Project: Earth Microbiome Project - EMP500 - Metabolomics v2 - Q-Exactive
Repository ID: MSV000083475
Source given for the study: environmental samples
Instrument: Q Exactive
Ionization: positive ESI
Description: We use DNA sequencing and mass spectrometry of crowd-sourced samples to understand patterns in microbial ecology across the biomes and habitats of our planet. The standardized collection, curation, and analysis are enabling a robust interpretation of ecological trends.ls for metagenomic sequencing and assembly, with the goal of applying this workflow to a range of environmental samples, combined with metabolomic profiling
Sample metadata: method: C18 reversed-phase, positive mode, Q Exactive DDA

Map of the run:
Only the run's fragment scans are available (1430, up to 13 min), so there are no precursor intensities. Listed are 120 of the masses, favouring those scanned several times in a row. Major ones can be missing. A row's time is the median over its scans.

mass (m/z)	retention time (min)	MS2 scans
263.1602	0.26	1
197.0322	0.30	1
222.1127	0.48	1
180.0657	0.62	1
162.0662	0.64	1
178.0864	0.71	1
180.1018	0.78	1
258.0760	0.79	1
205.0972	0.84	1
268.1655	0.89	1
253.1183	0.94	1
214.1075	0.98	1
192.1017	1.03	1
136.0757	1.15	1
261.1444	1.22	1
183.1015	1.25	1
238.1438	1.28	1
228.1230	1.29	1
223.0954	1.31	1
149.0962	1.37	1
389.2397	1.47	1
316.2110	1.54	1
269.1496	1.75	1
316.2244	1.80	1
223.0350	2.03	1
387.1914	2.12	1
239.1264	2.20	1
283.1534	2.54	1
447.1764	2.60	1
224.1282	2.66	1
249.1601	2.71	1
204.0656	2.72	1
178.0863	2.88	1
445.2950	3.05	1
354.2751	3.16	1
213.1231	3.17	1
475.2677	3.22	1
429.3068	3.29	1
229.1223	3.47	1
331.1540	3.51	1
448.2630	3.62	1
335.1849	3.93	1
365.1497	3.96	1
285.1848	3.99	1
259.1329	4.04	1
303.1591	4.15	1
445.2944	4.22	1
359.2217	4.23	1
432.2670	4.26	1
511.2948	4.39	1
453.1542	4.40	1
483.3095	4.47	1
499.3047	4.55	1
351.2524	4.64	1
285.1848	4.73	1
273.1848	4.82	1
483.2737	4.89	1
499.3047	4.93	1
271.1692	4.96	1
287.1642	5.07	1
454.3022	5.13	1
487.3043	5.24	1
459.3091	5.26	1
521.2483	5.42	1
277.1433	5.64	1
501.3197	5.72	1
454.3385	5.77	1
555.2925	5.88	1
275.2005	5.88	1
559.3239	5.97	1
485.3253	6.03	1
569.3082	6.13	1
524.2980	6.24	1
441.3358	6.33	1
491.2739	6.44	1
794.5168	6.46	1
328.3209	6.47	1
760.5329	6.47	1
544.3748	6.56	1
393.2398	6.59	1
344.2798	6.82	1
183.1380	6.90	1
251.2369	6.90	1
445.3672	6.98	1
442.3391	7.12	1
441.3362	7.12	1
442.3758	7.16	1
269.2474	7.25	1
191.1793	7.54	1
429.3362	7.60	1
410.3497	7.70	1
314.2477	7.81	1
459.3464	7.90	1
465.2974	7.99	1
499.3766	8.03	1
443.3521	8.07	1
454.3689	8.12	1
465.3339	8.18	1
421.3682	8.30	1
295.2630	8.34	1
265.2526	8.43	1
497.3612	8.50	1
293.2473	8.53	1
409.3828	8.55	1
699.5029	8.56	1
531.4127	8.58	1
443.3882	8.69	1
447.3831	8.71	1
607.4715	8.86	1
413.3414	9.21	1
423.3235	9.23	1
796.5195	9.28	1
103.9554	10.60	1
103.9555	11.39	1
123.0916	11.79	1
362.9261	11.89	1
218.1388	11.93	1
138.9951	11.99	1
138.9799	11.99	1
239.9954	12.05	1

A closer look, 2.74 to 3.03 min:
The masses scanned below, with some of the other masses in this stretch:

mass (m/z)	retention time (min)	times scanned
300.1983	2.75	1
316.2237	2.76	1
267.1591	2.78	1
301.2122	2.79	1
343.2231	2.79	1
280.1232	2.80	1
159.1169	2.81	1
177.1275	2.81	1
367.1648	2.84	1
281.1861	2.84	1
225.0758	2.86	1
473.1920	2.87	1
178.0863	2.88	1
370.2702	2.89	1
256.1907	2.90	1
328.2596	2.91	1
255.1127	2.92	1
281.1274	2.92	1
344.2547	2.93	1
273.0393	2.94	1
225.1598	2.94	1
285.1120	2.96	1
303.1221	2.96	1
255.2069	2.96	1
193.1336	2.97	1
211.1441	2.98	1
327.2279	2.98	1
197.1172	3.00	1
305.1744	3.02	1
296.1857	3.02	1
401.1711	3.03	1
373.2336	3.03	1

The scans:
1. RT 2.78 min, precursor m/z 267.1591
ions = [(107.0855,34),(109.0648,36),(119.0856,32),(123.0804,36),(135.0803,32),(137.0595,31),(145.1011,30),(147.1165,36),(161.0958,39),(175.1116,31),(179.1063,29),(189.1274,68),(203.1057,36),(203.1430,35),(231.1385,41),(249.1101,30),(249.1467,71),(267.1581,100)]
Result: Precursor loses 2 H2O to 231.1385, CH2O2 + H2O to 203.1430. Low-mass fragments fit 135.0803 C9H11O+, 123.0804 C8H11O+, 119.0856 C9H11+, 109.0648 C7H9O+, 107.0855 C8H11+. Formula: undetermined. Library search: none.

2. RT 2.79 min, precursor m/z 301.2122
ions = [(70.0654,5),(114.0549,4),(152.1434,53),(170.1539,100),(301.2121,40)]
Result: Ion formula C15H29N2O4+; adduct and structure open.
Peak formulas, by exact mass: 70.0654 C4H8N+; 114.0549 C5H8NO2+; 152.1434 C10H18N+; 170.1539 C10H20NO+; 301.2121 precursor

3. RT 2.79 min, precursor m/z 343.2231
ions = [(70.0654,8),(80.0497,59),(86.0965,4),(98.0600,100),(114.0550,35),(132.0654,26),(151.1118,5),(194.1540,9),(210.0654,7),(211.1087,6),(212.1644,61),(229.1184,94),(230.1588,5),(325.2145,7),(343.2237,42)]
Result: Tentative composition C17H31N2O5+.
Peak formulas, by exact mass: 70.0654 C4H8N+; 80.0497 C5H6N+; 86.0965 C5H12N+; 98.0600 C5H8NO+; 114.0550 C5H8NO2+; 132.0654 C5H10NO3+; 151.1118 C10H15O+; 194.1540 C12H20NO+; 211.1087 C10H15N2O3+; 212.1644 C12H22NO2+; 229.1184 C10H17N2O4+; 343.2237 precursor

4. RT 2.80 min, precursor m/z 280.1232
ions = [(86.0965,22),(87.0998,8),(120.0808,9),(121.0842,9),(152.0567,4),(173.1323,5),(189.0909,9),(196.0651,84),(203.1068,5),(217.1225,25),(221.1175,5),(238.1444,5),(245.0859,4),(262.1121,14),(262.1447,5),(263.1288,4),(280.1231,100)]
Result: Likely formula C12H17N5OS ([M+H]+, ion C12H18N5OS+). A better scan would help confirm this.
Peak formulas, by exact mass: 86.0965 C5H12N+; 120.0808 C8H10N+; 152.0567 C5H6N5O+; 196.0651 C7H10N5S+; 245.0859 C12H13N4S+; 262.1121 C12H16N5S+; 280.1231 precursor
Ranked candidates for C12H17N5OS [M+H]+: CSc1nc(NCC=C(C)CO)c2c(ncn2C)n1 (0.15); CSc1nc(NCC=C(C)CO)c2ncn(C)c2n1 (in silico) (0.05); CSc1nc(N(C)CC=C(C)CO)c2[nH]cnc2n1 (in silico) (0.04); other (0.76)

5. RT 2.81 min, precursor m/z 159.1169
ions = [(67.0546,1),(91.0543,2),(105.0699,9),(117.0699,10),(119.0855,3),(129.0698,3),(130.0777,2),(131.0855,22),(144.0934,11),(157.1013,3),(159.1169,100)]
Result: Ion formula C12H15+; adduct and structure open.
Peak formulas, by exact mass: 67.0546 C5H7+; 91.0543 C7H7+; 105.0699 C8H9+; 117.0699 C9H9+; 119.0855 C9H11+; 129.0698 C10H9+; 131.0855 C10H11+; 144.0934 C11H12+•

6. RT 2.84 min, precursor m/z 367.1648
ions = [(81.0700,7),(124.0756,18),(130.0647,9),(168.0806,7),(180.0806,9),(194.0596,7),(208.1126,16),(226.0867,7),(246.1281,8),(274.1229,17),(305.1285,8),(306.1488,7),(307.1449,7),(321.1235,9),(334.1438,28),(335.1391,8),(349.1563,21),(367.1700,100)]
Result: Precursor loses CH4O to 335.1391, C2H6O to 321.1235, C2H4O2 to 307.1449. Low-mass fragments fit 130.0647 C9H8N+, 124.0756 C7H10NO+, 81.0700 C6H9+. Formula: undetermined. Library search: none.

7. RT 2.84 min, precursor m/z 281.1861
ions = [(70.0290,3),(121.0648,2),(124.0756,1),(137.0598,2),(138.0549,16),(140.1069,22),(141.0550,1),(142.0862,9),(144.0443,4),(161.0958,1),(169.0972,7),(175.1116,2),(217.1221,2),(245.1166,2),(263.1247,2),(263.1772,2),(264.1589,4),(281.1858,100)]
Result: Likely formula C15H24N2O3 ([M+H]+, ion C15H25N2O3+).
Peak formulas, by exact mass: 70.0290 C3H4NO+; 121.0648 C8H9O+; 124.0756 C7H10NO+; 137.0598 C8H9O2+; 138.0549 C7H8NO2+; 140.1069 C8H14NO+; 141.0550 C7H9O3+; 142.0862 C7H12NO2+; 144.0443 C9H6NO+; 161.0958 C11H13O+; 169.0972 C8H13N2O2+; 175.1116 C12H15O+; 217.1221 C14H17O2+; 264.1589 C15H22NO3+; 281.1858 precursor

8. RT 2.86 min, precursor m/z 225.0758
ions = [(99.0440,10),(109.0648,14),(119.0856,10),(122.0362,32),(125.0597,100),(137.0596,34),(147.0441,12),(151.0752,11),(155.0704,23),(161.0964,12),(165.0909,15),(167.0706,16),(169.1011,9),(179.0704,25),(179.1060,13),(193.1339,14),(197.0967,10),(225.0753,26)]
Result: Likely formula C11H12O5 ([M+H]+, ion C11H13O5+).
Peak formulas, by exact mass: 99.0440 C5H7O2+; 109.0648 C7H9O+; 119.0856 C9H11+; 122.0362 C7H6O2+•; 125.0597 C7H9O2+; 137.0596 C8H9O2+; 147.0441 C9H7O2+; 151.0752 C9H11O2+; 155.0704 C8H11O3+; 167.0706 C9H11O3+; 179.0704 C10H11O3+; 225.0753 precursor

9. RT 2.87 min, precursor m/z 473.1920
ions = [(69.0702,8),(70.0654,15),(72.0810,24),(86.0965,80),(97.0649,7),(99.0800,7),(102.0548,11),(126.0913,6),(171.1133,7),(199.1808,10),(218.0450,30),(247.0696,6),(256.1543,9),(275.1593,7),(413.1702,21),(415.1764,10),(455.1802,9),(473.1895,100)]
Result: Precursor loses C2H4O2 to 413.1702. Ranked ion formulas (unconfirmed): C24H29N2O8+ 0.88. If right, neutral C24H28N2O8, [M+H]+. Under C24H29N2O8+: assigned ions: 455.1802 C24H27N2O7+, 415.1764 C23H27O7+, 413.1702 C22H25N2O6+, 275.1593 C12H23N2O5+, 256.1543 C13H22NO4+, 218.0450 C11H8NO4+, 171.1133 C8H15N2O2+, 126.0913 C7H12NO+, 102.0548 C4H8NO2+, 99.0800 C6H11O+, 97.0649 C6H9O+, 86.0965 C5H12N+, 72.0810 C4H10N+, 70.0654 C4H8N+, 69.0702 C5H9+. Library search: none.

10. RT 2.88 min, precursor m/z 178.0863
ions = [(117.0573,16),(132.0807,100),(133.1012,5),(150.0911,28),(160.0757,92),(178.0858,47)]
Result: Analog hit: Tropic acid | O=C(O)C(CO)c1ccccc1 | [M+H-H2O]+ | delta +29.0265 | +CH3N. 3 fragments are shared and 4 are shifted. Ion formula C10H12NO2+. The scaffold is a hypothesis.
Peak formulas, by exact mass: 132.0807 C9H10N+; 150.0911 C9H12NO+; 160.0757 C10H10NO+; 178.0858 precursor

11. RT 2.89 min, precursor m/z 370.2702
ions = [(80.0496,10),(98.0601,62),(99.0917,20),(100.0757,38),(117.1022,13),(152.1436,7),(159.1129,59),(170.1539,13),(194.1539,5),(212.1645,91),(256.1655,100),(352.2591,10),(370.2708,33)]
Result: Tentative composition C19H36N3O4+.
Peak formulas, by exact mass: 80.0496 C5H6N+; 98.0601 C5H8NO+; 99.0917 C5H11N2+; 100.0757 C5H10NO+; 117.1022 C5H13N2O+; 152.1436 C10H18N+; 170.1539 C10H20NO+; 194.1539 C12H20NO+; 212.1645 C12H22NO2+; 256.1655 C12H22N3O3+; 352.2591 C19H34N3O3+; 370.2708 precursor

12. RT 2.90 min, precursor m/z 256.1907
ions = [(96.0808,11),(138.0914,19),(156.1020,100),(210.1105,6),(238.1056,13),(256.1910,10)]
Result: Ion formula C14H26NO3+; adduct and structure open.
Peak formulas, by exact mass: 96.0808 C6H10N+; 138.0914 C8H12NO+; 156.1020 C8H14NO2+; 256.1910 precursor

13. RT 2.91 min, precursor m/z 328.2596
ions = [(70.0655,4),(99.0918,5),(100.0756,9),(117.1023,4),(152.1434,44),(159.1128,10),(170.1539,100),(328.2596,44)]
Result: Tentative composition C17H34N3O3+.
Peak formulas, by exact mass: 70.0655 C4H8N+; 99.0918 C5H11N2+; 100.0756 C5H10NO+; 117.1023 C5H13N2O+; 152.1434 C10H18N+; 170.1539 C10H20NO+; 328.2596 precursor

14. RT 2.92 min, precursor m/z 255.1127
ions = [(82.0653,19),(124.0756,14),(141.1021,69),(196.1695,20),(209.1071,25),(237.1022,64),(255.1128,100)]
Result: Likely formula C15H14N2O2 ([M+H]+, ion C15H15N2O2+).
Peak formulas, by exact mass: 82.0653 C5H8N+; 124.0756 C7H10NO+; 209.1071 C14H13N2+; 237.1022 C15H13N2O+; 255.1128 precursor
Ranked candidates for C15H14N2O2 [M+H]+: O=C(O)CCCc1nccc2c1[nH]c1ccccc12 (in silico) (0.15); Oxopropaline G, Cc1cnc(C(=O)CCO)c2[nH]c3ccccc3c12 (0.13); 4-(1H-perimidin-2-yl)butanoic acid, O=C(O)CCCC1=Nc2cccc3cccc(c23)N1 (0.04); other (0.68)

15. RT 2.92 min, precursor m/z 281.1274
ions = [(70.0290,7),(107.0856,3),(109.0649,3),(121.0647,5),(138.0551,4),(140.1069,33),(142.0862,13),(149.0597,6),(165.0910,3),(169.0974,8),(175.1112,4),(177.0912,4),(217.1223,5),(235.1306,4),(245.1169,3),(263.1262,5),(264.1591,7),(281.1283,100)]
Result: Low-mass fragments fit 165.0910 C10H13O2+, 142.0862 C7H12NO2+, 140.1069 C8H14NO+, 138.0551 C7H8NO2+, 121.0647 C8H9O+, 109.0649 C7H9O+, 107.0856 C8H11+, 70.0290 C3H4NO+. Formula: undetermined. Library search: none.

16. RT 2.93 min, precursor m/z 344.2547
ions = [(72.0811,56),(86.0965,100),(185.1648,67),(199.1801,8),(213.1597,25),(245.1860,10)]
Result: Likely formula C17H33N3O4 ([M+H]+, ion C17H34N3O4+).
Peak formulas, by exact mass: 72.0811 C4H10N+; 86.0965 C5H12N+; 185.1648 C10H21N2O+; 199.1801 C11H23N2O+; 213.1597 C11H21N2O2+; 245.1860 C12H25N2O3+
Ranked candidates for C17H33N3O4 [M+H]+: Val-Ile-Ile, CCC(C)C(NC(=O)C(NC(=O)C(N)C(C)C)C(C)CC)C(=O)O (0.06); Val-Ile-Leu, CCC(C)C(NC(=O)C(N)C(C)C)C(=O)NC(CC(C)C)C(=O)O (0.04); Val-Leu-Ile, CCC(C)C(NC(=O)C(CC(C)C)NC(=O)C(N)C(C)C)C(=O)O (0.03); other (0.87)

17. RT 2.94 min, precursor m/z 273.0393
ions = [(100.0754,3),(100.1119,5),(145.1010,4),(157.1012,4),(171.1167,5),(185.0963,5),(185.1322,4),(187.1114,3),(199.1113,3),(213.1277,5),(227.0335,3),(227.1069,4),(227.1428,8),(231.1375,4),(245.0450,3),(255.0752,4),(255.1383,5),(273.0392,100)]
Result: Tentative composition C14H9O6+.

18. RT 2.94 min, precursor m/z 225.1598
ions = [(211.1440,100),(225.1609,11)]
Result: Likely formula C12H20N2O2 ([M+H]+, ion C12H21N2O2+). Class: Azoles.
Peak formulas, by exact mass: 211.1440 C11H19N2O2+; 225.1609 precursor
Ranked candidates for C12H20N2O2 [M+H]+: methyl 1,5-dimethyl-2-pentylimidazole-4-carboxylate, CCCCCc1nc(C(=O)OC)c(C)n1C (0.25); other (0.75)

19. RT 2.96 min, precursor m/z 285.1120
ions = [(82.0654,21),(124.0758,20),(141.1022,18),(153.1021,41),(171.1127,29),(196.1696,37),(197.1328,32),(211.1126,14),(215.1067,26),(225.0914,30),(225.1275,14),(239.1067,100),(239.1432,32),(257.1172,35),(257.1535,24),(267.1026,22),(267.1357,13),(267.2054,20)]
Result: Ion formula C17H17O4+; adduct and structure open.

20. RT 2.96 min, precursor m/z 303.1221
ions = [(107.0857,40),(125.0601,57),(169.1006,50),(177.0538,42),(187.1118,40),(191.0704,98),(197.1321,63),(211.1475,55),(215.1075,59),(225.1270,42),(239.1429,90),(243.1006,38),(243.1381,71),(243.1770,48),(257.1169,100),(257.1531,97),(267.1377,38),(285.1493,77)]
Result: Precursor loses CH2O2 to 257.1169, C2H4O2 to 243.1006. Low-mass fragments fit 125.0601 C7H9O2+, 107.0857 C8H11+. Formula: undetermined. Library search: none.

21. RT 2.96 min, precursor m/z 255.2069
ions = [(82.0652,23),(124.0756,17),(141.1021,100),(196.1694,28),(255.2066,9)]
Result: Tentative composition C14H27N2O2+. This ion alone may not settle the call.
Peak formulas, by exact mass: 82.0652 C5H8N+; 124.0756 C7H10NO+; 141.1021 C7H13N2O+; 196.1694 C12H22NO+; 255.2066 precursor

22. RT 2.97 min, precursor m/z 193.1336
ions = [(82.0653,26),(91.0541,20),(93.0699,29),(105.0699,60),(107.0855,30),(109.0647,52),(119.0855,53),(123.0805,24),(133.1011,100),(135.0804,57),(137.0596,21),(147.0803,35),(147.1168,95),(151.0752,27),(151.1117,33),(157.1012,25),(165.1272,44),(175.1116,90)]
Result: Tentative composition C11H17N2O+.
Peak formulas, by exact mass: 82.0653 C5H8N+; 91.0541 C7H7+; 93.0699 C7H9+; 105.0699 C8H9+; 107.0855 C8H11+; 109.0647 C7H9O+; 119.0855 C9H11+; 123.0805 C8H11O+; 135.0804 C9H11O+; 147.0803 C10H11O+; 151.1117 C10H15O+

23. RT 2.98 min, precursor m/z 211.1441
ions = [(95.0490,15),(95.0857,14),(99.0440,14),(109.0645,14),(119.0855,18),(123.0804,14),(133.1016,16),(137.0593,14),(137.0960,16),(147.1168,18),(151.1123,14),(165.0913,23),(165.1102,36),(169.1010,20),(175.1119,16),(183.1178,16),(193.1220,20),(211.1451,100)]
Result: Tentative composition C11H19N2O2+. The call may need more than this one scan.
Peak formulas, by exact mass: 95.0490 C6H7O+; 95.0857 C7H11+; 99.0440 C5H7O2+; 109.0645 C7H9O+; 119.0855 C9H11+; 123.0804 C8H11O+; 137.0593 C8H9O2+; 137.0960 C9H13O+; 151.1123 C10H15O+; 165.0913 C10H13O2+; 211.1451 precursor

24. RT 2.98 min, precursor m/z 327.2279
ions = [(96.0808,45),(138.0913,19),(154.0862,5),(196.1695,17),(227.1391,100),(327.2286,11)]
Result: The ion is best explained as C17H31N2O4+.
Peak formulas, by exact mass: 96.0808 C6H10N+; 138.0913 C8H12NO+; 154.0862 C8H12NO2+; 196.1695 C12H22NO+; 227.1391 C11H19N2O3+; 327.2286 precursor

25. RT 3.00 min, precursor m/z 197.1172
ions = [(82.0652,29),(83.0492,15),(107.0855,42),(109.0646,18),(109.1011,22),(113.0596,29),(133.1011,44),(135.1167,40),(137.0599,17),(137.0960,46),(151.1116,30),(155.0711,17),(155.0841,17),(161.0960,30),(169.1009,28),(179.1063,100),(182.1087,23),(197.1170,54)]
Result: [M+H]+ of C11H16O3, probably Loliolide, CC1(C)CC(O)CC2(C)OC(=O)C=C12. Class: Benzofurans.
Peak formulas, by exact mass: 83.0492 C5H7O+; 107.0855 C8H11+; 109.0646 C7H9O+; 109.1011 C8H13+; 113.0596 C6H9O2+; 137.0599 C8H9O2+; 137.0960 C9H13O+; 151.1116 C10H15O+; 155.0711 C8H11O3+; 161.0960 C11H13O+; 179.1063 C11H15O2+; 197.1170 precursor
Ranked candidates for C11H16O3 [M+H]+: Loliolide, CC1(C)CC(O)CC2(C)OC(=O)C=C12 (0.79); other (0.21)

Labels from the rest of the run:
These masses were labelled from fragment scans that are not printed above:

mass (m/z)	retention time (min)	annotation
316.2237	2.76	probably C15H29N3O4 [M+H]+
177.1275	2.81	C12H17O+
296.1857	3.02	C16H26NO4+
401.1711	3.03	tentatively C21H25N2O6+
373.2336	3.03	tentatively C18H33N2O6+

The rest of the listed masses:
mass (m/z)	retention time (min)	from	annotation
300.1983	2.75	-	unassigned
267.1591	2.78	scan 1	unassigned
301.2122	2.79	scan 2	C15H29N2O4+
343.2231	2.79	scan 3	tentatively C17H31N2O5+
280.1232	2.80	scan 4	probably C12H17N5OS [M+H]+
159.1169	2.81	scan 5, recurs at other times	C12H15+ (perhaps background, or a peak's tail)
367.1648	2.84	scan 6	unassigned
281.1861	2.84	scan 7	probably C15H24N2O3 [M+H]+
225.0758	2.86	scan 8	probably C11H12O5 [M+H]+
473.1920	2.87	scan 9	unassigned
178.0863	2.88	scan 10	C10H12NO2+
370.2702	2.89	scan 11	tentatively C19H36N3O4+
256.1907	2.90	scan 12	C14H26NO3+
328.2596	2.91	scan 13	tentatively C17H34N3O3+
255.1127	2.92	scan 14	probably C15H14N2O2 [M+H]+
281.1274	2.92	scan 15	unassigned
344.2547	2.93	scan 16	probably C17H33N3O4 [M+H]+
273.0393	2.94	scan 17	tentatively C14H9O6+
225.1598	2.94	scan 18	probably C12H20N2O2 [M+H]+
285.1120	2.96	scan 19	probably C17H17O4+
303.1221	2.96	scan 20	unassigned
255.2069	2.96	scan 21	tentatively C14H27N2O2+
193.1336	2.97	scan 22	tentatively C11H17N2O+
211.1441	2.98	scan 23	tentatively C11H19N2O2+
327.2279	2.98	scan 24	C17H31N2O4+
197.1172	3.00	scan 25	likely Loliolide, C11H16O3 [M+H]+
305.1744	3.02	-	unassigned